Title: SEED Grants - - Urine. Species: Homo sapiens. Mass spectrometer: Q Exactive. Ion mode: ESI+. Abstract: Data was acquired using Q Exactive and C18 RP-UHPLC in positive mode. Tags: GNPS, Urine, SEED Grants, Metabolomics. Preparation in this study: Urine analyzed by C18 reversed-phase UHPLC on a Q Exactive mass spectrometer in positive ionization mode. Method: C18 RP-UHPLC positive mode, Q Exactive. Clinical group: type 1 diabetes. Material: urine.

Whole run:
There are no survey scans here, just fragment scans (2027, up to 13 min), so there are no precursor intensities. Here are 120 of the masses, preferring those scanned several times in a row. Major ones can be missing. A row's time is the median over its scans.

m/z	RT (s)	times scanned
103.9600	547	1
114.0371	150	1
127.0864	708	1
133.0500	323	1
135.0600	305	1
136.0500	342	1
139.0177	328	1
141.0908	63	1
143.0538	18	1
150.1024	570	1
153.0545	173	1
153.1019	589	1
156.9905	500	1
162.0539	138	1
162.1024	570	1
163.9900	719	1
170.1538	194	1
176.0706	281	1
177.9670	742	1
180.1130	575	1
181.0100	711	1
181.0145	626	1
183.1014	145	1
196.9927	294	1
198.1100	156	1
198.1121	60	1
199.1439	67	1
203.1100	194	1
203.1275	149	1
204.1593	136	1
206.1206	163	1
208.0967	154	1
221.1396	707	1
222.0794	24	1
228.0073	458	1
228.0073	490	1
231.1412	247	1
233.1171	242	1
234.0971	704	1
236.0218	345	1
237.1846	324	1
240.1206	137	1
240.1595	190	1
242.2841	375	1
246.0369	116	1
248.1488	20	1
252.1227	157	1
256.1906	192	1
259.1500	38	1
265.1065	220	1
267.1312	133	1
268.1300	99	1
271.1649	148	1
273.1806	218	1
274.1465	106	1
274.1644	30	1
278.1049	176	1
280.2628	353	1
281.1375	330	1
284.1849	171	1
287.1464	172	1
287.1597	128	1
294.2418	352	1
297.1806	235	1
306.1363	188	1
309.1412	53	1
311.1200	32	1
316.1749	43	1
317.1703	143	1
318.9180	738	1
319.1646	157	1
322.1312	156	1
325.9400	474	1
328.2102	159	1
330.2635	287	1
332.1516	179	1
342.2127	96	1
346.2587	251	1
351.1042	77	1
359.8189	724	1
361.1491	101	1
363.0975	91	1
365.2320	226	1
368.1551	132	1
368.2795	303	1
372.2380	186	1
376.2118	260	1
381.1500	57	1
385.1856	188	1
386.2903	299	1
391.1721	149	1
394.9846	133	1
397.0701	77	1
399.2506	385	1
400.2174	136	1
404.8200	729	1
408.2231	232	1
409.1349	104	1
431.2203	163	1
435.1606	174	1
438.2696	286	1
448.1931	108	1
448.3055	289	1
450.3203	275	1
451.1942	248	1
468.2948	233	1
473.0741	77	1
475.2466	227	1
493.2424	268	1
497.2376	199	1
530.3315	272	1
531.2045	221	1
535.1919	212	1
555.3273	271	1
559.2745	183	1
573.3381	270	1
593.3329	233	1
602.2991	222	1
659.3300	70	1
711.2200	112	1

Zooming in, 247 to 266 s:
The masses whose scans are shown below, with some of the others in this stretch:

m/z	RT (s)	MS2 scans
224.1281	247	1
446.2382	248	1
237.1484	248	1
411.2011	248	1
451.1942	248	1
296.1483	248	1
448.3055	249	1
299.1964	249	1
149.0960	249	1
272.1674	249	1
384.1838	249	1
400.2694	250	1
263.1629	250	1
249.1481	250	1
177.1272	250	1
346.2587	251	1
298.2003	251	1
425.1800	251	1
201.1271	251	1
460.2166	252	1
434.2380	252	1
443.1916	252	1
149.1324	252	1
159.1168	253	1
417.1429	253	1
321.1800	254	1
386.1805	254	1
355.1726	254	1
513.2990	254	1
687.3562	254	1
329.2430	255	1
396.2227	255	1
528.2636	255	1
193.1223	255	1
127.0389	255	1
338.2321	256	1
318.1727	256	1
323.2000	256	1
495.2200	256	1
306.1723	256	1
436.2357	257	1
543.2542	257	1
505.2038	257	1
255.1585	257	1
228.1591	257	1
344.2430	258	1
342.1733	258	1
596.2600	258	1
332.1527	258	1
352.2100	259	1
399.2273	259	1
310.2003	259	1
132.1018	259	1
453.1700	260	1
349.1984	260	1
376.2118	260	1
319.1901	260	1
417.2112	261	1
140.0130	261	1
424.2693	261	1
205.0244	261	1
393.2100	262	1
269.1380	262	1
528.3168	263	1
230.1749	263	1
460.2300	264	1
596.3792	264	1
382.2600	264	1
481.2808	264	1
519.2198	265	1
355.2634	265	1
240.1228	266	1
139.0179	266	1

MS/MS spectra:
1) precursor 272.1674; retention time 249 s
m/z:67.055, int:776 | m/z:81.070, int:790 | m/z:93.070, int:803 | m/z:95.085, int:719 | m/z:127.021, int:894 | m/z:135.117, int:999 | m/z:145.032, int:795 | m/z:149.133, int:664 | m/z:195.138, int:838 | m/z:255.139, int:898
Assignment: Composition C14H26NO2S+; not identified further.
Peak formulas, by exact mass: 67.055: C5H7+ | 81.070: C6H9+ loss of C8H17NO2S | 93.070: C7H9+ loss of C7H17NO2S | 95.085: C7H11+ loss of C7H15NO2S | 127.021: C6H7OS+ loss of C8H19NO | 135.117: C10H15+ loss of C4H11NO2S | 145.032: C6H9O2S+ loss of C8H17N | 149.133: C11H17+ loss of C3H9NO2S | 195.138: C12H19O2+ loss of C2H7NS

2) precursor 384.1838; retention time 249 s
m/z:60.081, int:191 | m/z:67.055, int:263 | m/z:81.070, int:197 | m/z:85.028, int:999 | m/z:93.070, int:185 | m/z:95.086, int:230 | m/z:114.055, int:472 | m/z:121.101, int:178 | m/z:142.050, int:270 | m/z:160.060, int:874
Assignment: Level 4: C19H29NO5S | [M+H]+.
Peak formulas, by exact mass: 60.081: C3H10N+ | 67.055: C5H7+ | 81.070: C6H9+ | 85.028: C4H5O2+ | 93.070: C7H9+ | 95.086: C7H11+ | 114.055: C5H8NO2+ | 121.101: C9H13+ | 142.050: C6H8NO3+ | 160.060: C6H10NO4+

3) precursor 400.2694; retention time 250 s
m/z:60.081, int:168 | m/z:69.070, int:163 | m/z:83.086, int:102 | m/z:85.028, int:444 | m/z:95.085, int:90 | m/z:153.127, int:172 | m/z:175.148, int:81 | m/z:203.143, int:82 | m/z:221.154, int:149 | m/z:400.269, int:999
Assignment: Level 3: CAR 14:2;O2 | C21H37NO6 | [M+H]+.
Peak formulas, by exact mass: 60.081: C3H10N+ | 69.070: C5H9+ | 83.086: C6H11+ | 85.028: C4H5O2+ | 95.085: C7H11+ | 153.127: C10H17O+ | 175.148: C13H19+ | 203.143: C14H19O+ | 221.154: C14H21O2+ loss of C7H17NO4 | 400.269: precursor

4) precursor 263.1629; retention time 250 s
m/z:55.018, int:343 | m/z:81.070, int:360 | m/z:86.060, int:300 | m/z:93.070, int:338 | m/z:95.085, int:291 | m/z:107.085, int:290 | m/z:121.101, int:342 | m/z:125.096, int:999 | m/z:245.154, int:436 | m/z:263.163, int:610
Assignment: Composition C16H23O3+; not identified further.
Peak formulas, by exact mass: 55.018: C3H3O+ | 81.070: C6H9+ loss of C10H14O3 | 93.070: C7H9+ loss of C9H14O3 | 95.085: C7H11+ loss of C9H12O3 | 107.085: C8H11+ loss of C8H12O3 | 121.101: C9H13+ loss of C7H10O3 | 125.096: C8H13O+ loss of C8H10O2 | 245.154: C16H21O2+ loss of H2O | 263.163: precursor
Candidates, with the chance of each: CC1CCCC=CC2CC(O)CC2C(O)C=CC(=O)O1 as [M+H-H2O]+, p=0.16 | 10-(5-ethylfuran-2-yl)deca-5,8-dienoic acid, CCc1ccc(CC=CCC=CCCCC(=O)O)o1 as [M+H]+, p=0.03 | other, p=0.81

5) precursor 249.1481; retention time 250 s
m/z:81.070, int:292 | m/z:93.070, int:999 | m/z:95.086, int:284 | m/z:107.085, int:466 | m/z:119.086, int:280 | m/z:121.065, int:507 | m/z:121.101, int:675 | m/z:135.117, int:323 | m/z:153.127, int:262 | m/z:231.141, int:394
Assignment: Composition C15H21O3+; not identified further.
Peak formulas, by exact mass: 81.070: C6H9+ loss of C9H12O3 | 93.070: C7H9+ loss of C8H12O3 | 95.086: C7H11+ loss of C8H10O3 | 107.085: C8H11+ loss of C7H10O3 | 119.086: C9H11+ loss of C6H10O3 | 121.065: C8H9O+ loss of C7H12O2 | 121.101: C9H13+ loss of C6H8O3 | 135.117: C10H15+ loss of C5H6O3 | 153.127: C10H17O+ loss of C5H4O2

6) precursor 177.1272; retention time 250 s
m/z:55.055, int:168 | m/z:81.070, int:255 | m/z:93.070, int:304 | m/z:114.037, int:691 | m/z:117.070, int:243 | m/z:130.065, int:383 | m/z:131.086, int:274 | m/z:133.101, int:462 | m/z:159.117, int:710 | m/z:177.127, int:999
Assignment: Composition C12H17O+; not identified further.
Peak formulas, by exact mass: 55.055: C4H7+ loss of C8H10O | 81.070: C6H9+ loss of C6H8O | 93.070: C7H9+ loss of C5H8O | 117.070: C9H9+ loss of C3H8O | 131.086: C10H11+ loss of C2H6O | 133.101: C10H13+ loss of C2H4O | 159.117: C12H15+ loss of H2O | 177.127: precursor

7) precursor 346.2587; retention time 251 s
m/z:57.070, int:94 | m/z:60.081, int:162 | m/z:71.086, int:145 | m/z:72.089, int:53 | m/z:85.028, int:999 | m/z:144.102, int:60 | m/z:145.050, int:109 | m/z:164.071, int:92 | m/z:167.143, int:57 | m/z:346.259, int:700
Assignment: Level 3: CAR 11:0;O | C18H35NO5 | [M+H]+.
Peak formulas, by exact mass: 57.070: C4H9+ | 60.081: C3H10N+ | 71.086: C5H11+ | 85.028: C4H5O2+ | 144.102: C7H14NO2+ | 145.050: C6H9O4+ | 164.071: C9H10NO2+ | 167.143: C11H19O+ loss of C7H17NO4 | 346.259: precursor

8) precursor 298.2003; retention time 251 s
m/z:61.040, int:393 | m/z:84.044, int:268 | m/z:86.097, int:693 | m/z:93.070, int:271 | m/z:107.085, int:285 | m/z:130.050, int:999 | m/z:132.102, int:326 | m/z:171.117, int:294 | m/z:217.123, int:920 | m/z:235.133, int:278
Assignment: Composition C16H28NO4+; not identified further. This scan alone may not settle the call.
Peak formulas, by exact mass: 84.044: C4H6NO+ | 86.097: C5H12N+ | 93.070: C7H9+ | 107.085: C8H11+ loss of C8H17NO4 | 130.050: C5H8NO3+ loss of C11H20O | 132.102: C6H14NO2+ loss of C10H14O2 | 171.117: C13H15+ | 217.123: C14H17O2+ | 235.133: C14H19O3+

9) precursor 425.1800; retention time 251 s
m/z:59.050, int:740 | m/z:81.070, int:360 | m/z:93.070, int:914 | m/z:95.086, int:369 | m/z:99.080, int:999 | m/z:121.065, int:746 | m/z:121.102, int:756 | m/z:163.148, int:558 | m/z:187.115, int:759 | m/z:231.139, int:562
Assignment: Tentative composition C21H29O9+.
Peak formulas, by exact mass: 59.050: C3H7O+ | 81.070: C6H9+ | 93.070: C7H9+ | 95.086: C7H11+ | 99.080: C6H11O+ | 121.065: C8H9O+ | 121.102: C9H13+ | 163.148: C12H19+ | 231.139: C15H19O2+ loss of C6H10O7

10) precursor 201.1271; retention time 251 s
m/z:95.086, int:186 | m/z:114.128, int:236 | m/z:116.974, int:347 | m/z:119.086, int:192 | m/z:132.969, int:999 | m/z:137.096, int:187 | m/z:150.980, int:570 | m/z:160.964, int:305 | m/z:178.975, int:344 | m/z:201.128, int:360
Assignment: Composition C14H17O+; not identified further. This ion alone may not settle the call. Much of the strong signal is not assigned to this ion.

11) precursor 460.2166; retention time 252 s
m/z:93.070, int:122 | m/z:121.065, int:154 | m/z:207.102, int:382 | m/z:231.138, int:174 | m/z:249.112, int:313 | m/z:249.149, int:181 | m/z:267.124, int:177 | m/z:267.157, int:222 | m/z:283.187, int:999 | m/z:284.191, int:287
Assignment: C21H34NO10+; most likely C21H30O10 as [M+NH4]+. No structure assigned. This scan alone may not settle the call.
Peak formulas, by exact mass: 93.070: C7H9+ | 121.065: C8H9O+ | 207.102: C12H15O3+ | 231.138: C15H19O2+ | 249.112: C14H17O4+ | 249.149: C15H21O3+

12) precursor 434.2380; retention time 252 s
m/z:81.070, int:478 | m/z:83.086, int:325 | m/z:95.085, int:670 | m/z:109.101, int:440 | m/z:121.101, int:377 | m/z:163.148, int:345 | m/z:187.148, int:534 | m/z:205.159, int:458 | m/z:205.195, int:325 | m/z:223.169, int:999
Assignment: C20H36NO9+; most likely C20H32O9 as [M+NH4]+. No structure assigned.
Peak formulas, by exact mass: 81.070: C6H9+ | 83.086: C6H11+ | 95.085: C7H11+ | 109.101: C8H13+ | 121.101: C9H13+ | 163.148: C12H19+ | 187.148: C14H19+ | 205.159: C14H21O+ | 205.195: C15H25+ | 223.169: C14H23O2+

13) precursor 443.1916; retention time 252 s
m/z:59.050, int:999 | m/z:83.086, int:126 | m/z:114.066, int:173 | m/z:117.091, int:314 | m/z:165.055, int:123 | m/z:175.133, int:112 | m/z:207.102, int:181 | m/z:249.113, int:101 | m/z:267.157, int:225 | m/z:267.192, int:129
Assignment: Elutes with scan 11, and together they fit one molecule, C21H30O10, as [M+NH4]+ there and [M+H]+ here. Going by this scan only: Candidate ion formulas, none certain: C22H27N4O6+ 0.44. Low-mass fragments fit 117.091 C6H13O2+, 114.066 C4H8N3O+, 83.086 C6H11+, 59.050 C3H7O+.

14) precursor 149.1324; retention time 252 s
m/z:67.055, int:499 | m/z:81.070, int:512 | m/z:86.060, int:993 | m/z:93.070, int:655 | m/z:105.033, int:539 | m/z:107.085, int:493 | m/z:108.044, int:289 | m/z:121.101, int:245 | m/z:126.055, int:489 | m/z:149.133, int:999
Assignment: Composition C11H17+; not identified further. Possibly formed in the source.
Peak formulas, by exact mass: 67.055: C5H7+ loss of C6H10 | 81.070: C6H9+ loss of C5H8 | 93.070: C7H9+ loss of C4H8 | 107.085: C8H11+ loss of C3H6 | 121.101: C9H13+ loss of C2H4 | 149.133: precursor

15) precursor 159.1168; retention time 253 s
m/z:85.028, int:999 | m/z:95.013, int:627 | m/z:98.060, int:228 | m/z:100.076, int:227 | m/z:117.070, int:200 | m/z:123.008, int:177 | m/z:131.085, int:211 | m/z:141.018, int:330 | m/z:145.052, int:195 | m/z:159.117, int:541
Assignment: Losses from the precursor: C2H4 to 131.085, C3H6 to 117.070. Low-mass fragments fit 131.085 C10H11+, 117.070 C9H9+.

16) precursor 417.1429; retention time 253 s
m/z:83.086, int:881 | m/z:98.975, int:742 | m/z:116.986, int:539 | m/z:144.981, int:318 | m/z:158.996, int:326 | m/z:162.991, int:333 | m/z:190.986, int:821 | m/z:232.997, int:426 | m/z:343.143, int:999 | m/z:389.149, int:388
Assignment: Likely metal adduct ion.

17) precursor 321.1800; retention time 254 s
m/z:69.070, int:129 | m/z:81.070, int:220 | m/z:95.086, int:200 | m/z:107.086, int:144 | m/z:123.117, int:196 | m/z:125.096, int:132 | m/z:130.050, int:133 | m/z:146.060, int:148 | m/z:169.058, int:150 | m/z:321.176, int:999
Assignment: Candidate ion formulas, none certain: C17H25N2O4+ 0.73. Under C17H25N2O4+: fragment formulas: 146.060 C9H8NO+, 130.050 C5H8NO3+, 125.096 C8H13O+, 123.117 C9H15+, 107.086 C8H11+, 95.086 C7H11+, 81.070 C6H9+, 69.070 C5H9+.

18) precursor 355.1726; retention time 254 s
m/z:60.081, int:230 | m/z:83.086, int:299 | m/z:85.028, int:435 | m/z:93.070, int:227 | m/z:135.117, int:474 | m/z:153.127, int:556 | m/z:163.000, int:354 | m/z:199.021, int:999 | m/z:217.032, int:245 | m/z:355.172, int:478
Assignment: [M+Na]+ of C16H28O7; a weak lead is CC1CCC(C(C)C)C(OC2OC(C(=O)O)C(O)C(O)C2O)C1 or something close to it.
Peak formulas, by exact mass: 83.086: C6H11+ | 85.028: C4H5O2+ | 93.070: C7H9+ | 135.117: C10H15+ | 153.127: C10H17O+ | 199.021: C6H8NaO6+ loss of C10H20O | 217.032: C6H10NaO7+ loss of C10H18 | 355.172: precursor

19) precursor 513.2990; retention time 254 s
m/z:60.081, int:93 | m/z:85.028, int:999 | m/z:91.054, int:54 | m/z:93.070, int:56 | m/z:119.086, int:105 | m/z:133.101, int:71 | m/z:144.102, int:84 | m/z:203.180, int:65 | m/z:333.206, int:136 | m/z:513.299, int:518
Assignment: Candidate ion formulas, none certain: C26H45N2O6S+ 0.48. Low-mass fragments fit 144.102 C7H14NO2+, 133.101 C10H13+, 119.086 C9H11+, 93.070 C7H9+, 91.054 C7H7+, 85.028 C4H5O2+, 60.081 C3H10N+. Possible markers: 85.028 (the acylcarnitine marker).

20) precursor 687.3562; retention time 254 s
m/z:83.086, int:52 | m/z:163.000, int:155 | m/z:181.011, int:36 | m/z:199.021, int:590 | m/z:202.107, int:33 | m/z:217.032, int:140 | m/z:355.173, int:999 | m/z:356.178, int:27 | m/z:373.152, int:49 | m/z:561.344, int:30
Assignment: Comes out with scan 18, and the two masses fit one molecule, C16H28O7, as [M+Na]+ there and [2M+Na]+ here. The ion is then C32H56NaO14+.
Peak formulas, by exact mass: 83.086: C6H11+ | 163.000: C6H4NaO4+ | 199.021: C6H8NaO6+ | 217.032: C6H10NaO7+

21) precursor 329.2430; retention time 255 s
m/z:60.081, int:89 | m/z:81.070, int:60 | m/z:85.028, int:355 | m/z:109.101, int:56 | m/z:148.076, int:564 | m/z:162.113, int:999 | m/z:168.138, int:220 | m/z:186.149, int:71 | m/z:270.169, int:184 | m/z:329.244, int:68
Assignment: Tentative composition C17H33N2O4+.
Peak formulas, by exact mass: 60.081: C3H10N+ | 81.070: C6H9+ | 85.028: C4H5O2+ | 109.101: C8H13+ | 148.076: C9H10NO+ | 162.113: C7H16NO3+ loss of C10H17NO | 168.138: C10H18NO+ loss of C7H15NO3 | 186.149: C10H20NO2+ loss of C7H13NO2 | 270.169: C14H24NO4+ loss of C3H9N | 329.244: precursor
Candidates for C17H32N2O4 [M+H]+, with the chance of each: C[N+](C)(C)CC(CC(=O)[O-])OC(=O)CC1(CCN)CCCCC1 (in silico), p=0.09 | CCCCCCCC(=N)CC(=O)OC(CC(=O)[O-])C[N+](C)(C)C (in silico), p=0.05 | other, p=0.86

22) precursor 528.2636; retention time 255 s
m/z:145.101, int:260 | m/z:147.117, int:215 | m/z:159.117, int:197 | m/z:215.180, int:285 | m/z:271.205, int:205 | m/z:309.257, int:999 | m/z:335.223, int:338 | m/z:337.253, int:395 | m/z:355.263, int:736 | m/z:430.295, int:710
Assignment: C26H42NO8S+; most likely C26H41NO8S as [M+H]+. No structure assigned.
Peak formulas, by exact mass: 145.101: C11H13+ | 147.117: C11H15+ | 159.117: C12H15+ | 215.180: C16H23+ | 271.205: C19H27O+ | 309.257: C23H33+ | 335.223: C20H31O4+ loss of C6H11NO4S | 337.253: C24H33O+ | 355.263: C24H35O2+ loss of C2H7NO6S | 430.295: C26H40NO4+ loss of H2O4S
Candidates for C26H41NO8S [M+H]+, with the chance of each: CC(CCC(=O)NCC(=O)O)C1CCC2C3CCC4CC(OS(=O)(=O)O)CCC4(C)C3CC(=O)C12C (in silico), p=0.12 | other, p=0.88

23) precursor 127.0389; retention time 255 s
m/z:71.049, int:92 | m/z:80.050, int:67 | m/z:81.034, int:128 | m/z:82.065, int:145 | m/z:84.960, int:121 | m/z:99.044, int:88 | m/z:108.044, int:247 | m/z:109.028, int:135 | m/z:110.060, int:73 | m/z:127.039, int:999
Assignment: Losses from the precursor: H2O to 109.028, CO to 99.044, CH2O2 to 81.034. Low-mass fragments fit 109.028 C6H5O2+, 99.044 C5H7O2+, 81.034 C5H5O+, 71.049 C4H7O+.

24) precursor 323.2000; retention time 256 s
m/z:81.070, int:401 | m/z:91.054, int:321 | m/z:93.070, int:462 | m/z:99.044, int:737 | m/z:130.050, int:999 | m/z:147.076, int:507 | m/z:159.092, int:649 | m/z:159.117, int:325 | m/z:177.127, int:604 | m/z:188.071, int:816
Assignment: Low-mass fragments fit 159.117 C12H15+, 159.092 C10H11N2+, 147.076 C5H11N2O3+, 99.044 C5H7O2+, 93.070 C7H9+, 91.054 C7H7+, 81.070 C6H9+. Possible markers: 159.092 (tryptophan immonium), 91.054 (benzyl or tropylium).

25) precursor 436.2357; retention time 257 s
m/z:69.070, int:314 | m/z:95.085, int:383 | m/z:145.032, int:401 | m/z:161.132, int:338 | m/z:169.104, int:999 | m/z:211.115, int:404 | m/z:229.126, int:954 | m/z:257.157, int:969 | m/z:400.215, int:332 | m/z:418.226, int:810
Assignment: Candidate ion formulas, none certain: C20H38NO7S+ 0.57. If right, neutral C20H37NO7S, [M+H]+. Under C20H38NO7S+: assigned ions: 418.226 C20H36NO6S+, 400.215 C20H34NO5S+, 257.157 C14H25O2S+, 229.126 C12H21O2S+, 211.115 C12H19OS+, 169.104 C10H17S+, 161.132 C12H17+, 145.032 C6H9O2S+, 95.085 C7H11+, 69.070 C5H9+. Losses from the precursor: H2O to 418.226, 2 H2O to 400.215.

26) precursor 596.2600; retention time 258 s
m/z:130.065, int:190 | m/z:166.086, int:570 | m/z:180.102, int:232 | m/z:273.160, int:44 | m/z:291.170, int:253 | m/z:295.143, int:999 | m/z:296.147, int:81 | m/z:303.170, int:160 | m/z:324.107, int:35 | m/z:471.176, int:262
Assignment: Candidate ion formulas, none certain: C31H38N3O9+ 0.16. Low-mass fragments fit 130.065 C9H8N+. Possible markers: 130.065 (indole methylene).

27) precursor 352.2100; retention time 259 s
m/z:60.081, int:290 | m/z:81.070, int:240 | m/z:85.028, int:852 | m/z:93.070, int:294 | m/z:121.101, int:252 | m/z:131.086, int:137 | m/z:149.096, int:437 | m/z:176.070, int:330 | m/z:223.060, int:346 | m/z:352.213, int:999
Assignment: Tentative composition C19H30NO5+. This scan alone may not settle the call.
Peak formulas, by exact mass: 60.081: C3H10N+ | 81.070: C6H9+ | 85.028: C4H5O2+ | 93.070: C7H9+ | 121.101: C9H13+ | 131.086: C10H11+ | 149.096: C10H13O+ | 176.070: C10H10NO2+ loss of C9H20O3 | 223.060: C11H11O5+ loss of C8H19N | 352.213: precursor

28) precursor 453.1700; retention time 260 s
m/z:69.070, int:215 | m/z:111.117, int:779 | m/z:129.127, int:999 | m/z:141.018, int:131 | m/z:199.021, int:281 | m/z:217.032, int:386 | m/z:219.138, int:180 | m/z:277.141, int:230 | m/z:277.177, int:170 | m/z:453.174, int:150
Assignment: C20H30NaO10+; most likely C20H30O10 as [M+Na]+. No structure assigned.
Peak formulas, by exact mass: 69.070: C5H9+ | 111.117: C8H15+ | 129.127: C8H17O+ | 141.018: C6H5O4+ | 199.021: C6H8NaO6+ | 217.032: C6H10NaO7+ | 219.138: C14H19O2+ | 277.141: C14H22NaO4+ loss of C6H8O6 | 277.177: C15H26NaO3+ loss of C5H4O7 | 453.174: precursor

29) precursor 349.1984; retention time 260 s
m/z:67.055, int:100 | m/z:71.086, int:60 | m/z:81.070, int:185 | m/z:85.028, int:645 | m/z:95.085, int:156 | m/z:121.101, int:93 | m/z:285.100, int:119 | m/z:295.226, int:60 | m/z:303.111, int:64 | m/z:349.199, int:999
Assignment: Tentative composition C18H30NaO5+. This ion alone may not settle the call.
Peak formulas, by exact mass: 67.055: C5H7+ | 71.086: C5H11+ | 81.070: C6H9+ | 85.028: C4H5O2+ | 95.085: C7H11+ | 121.101: C9H13+ | 349.199: precursor

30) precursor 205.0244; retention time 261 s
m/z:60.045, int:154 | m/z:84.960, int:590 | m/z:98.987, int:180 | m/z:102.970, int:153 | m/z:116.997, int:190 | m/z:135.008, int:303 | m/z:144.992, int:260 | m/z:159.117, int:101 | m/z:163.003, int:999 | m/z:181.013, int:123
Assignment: Likely calcium adduct ion: CaC3H9N4O4+.

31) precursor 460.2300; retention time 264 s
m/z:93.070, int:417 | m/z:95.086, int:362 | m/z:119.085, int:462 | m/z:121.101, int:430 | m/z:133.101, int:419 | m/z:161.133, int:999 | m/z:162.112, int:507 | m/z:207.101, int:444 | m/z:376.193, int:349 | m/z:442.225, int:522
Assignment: Low-mass fragments fit 162.112 C7H16NO3+, 161.133 C12H17+, 133.101 C10H13+, 121.101 C9H13+, 119.085 C9H11+, 95.086 C7H11+, 93.070 C7H9+.

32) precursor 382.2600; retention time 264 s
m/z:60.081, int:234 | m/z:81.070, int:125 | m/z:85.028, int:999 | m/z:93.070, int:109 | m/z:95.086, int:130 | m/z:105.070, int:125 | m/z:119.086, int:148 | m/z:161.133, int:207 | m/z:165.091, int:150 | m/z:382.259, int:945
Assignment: CAR 14:3;O, C21H35NO5, [M+H]+; acylcarnitine by its class-specific fragments.
Peak formulas, by exact mass: 60.081: C3H10N+ | 81.070: C6H9+ | 85.028: C4H5O2+ | 93.070: C7H9+ | 95.086: C7H11+ | 105.070: C8H9+ | 119.086: C9H11+ | 161.133: C12H17+ | 165.091: C10H13O2+ | 382.259: precursor

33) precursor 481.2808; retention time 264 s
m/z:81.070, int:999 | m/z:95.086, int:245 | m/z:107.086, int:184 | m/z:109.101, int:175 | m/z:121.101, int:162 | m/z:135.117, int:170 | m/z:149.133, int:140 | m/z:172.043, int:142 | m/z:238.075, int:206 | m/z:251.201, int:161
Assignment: Candidate ion formulas, none certain: C27H37N4O4+ 0.15. Low-mass fragments fit 149.133 C11H17+, 135.117 C10H15+, 121.101 C9H13+, 109.101 C8H13+, 107.086 C8H11+, 95.086 C7H11+, 81.070 C6H9+.

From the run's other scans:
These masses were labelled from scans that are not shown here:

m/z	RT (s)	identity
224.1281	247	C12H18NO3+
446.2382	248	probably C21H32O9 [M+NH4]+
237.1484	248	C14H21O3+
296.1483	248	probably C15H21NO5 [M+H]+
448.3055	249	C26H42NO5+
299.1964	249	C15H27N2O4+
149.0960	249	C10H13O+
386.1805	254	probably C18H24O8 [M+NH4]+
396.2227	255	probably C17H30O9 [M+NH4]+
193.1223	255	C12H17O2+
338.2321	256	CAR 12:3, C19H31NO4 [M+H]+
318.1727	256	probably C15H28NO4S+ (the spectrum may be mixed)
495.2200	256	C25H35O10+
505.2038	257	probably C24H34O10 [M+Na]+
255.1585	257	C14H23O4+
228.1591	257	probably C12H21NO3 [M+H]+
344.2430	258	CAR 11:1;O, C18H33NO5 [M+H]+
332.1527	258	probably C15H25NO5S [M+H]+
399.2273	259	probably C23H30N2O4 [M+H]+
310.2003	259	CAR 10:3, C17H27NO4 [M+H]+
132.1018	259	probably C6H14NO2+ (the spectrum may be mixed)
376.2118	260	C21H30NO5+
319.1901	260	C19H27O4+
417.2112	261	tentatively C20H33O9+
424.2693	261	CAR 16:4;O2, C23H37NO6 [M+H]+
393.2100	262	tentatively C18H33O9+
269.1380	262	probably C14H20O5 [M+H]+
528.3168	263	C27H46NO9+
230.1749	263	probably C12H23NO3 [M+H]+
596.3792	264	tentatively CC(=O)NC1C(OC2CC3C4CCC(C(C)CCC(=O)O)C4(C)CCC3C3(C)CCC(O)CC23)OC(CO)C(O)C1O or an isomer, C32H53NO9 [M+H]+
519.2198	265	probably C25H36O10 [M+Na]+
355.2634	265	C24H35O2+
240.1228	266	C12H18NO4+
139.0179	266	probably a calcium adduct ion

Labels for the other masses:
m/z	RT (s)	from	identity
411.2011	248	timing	probably [M+H-H2O]+ of the molecule that gives 446.2382 (C21H32O9)
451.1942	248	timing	probably [M+Na]+ of the molecule that gives 446.2382 (C21H32O9)
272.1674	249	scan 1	C14H26NO2S+
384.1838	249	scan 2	probably C19H29NO5S [M+H]+
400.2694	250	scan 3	CAR 14:2;O2, C21H37NO6 [M+H]+
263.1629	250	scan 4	C16H23O3+
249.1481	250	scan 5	C15H21O3+
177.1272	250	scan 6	C12H17O+
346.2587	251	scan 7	CAR 11:0;O, C18H35NO5 [M+H]+
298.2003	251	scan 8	probably C16H28NO4+
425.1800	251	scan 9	tentatively C21H29O9+
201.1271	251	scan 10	probably C14H17O+ (the spectrum may be mixed)
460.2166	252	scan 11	probably C21H30O10 [M+NH4]+
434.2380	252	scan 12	probably C20H32O9 [M+NH4]+
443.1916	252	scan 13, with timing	probably [M+H]+ of the molecule that gives 460.2166 (C21H30O10)
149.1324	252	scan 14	C11H17+
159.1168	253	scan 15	unassigned
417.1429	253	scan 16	probably a metal adduct ion
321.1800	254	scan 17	unassigned
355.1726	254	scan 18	tentatively CC1CCC(C(C)C)C(OC2OC(C(=O)O)C(O)C(O)C2O)C1 or an isomer, C16H28O7 [M+Na]+
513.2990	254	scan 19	unassigned
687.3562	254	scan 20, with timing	probably [2M+Na]+ of the molecule that gives 355.1726 (tentatively CC1CCC(C(C)C)C(OC2OC(C(=O)O)C(O)C(O)C2O)C1 or an isomer)
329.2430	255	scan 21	tentatively C17H33N2O4+
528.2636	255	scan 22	probably C26H41NO8S [M+H]+
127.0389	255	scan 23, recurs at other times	unassigned (perhaps background, or a peak's tail)
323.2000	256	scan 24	unassigned
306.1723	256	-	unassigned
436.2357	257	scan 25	unassigned
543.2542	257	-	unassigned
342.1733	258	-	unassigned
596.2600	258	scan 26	unassigned
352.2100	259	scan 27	tentatively C19H30NO5+
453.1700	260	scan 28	probably C20H30O10 [M+Na]+
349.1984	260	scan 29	tentatively C18H30NaO5+
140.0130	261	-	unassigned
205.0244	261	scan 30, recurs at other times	probably a calcium adduct ion (perhaps background, or a peak's tail)
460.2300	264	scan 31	unassigned
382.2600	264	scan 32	CAR 14:3;O, C21H35NO5 [M+H]+
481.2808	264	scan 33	unassigned

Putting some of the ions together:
- At 248 s, 3 masses probably come from one molecule, C21H32O9: 446.2382 [M+NH4]+, 451.1942 [M+Na]+ and 411.2011 [M+H-H2O]+.
- At 252 s, 2 masses probably come from one molecule, C21H30O10: 460.2166 [M+NH4]+ and 443.1916 [M+H]+.
- At 254 s, 2 masses probably come from one molecule, tentatively CC1CCC(C(C)C)C(OC2OC(C(=O)O)C(O)C(O)C2O)C1 or an isomer (C16H28O7): 355.1726 [M+Na]+ and 687.3562 [2M+Na]+.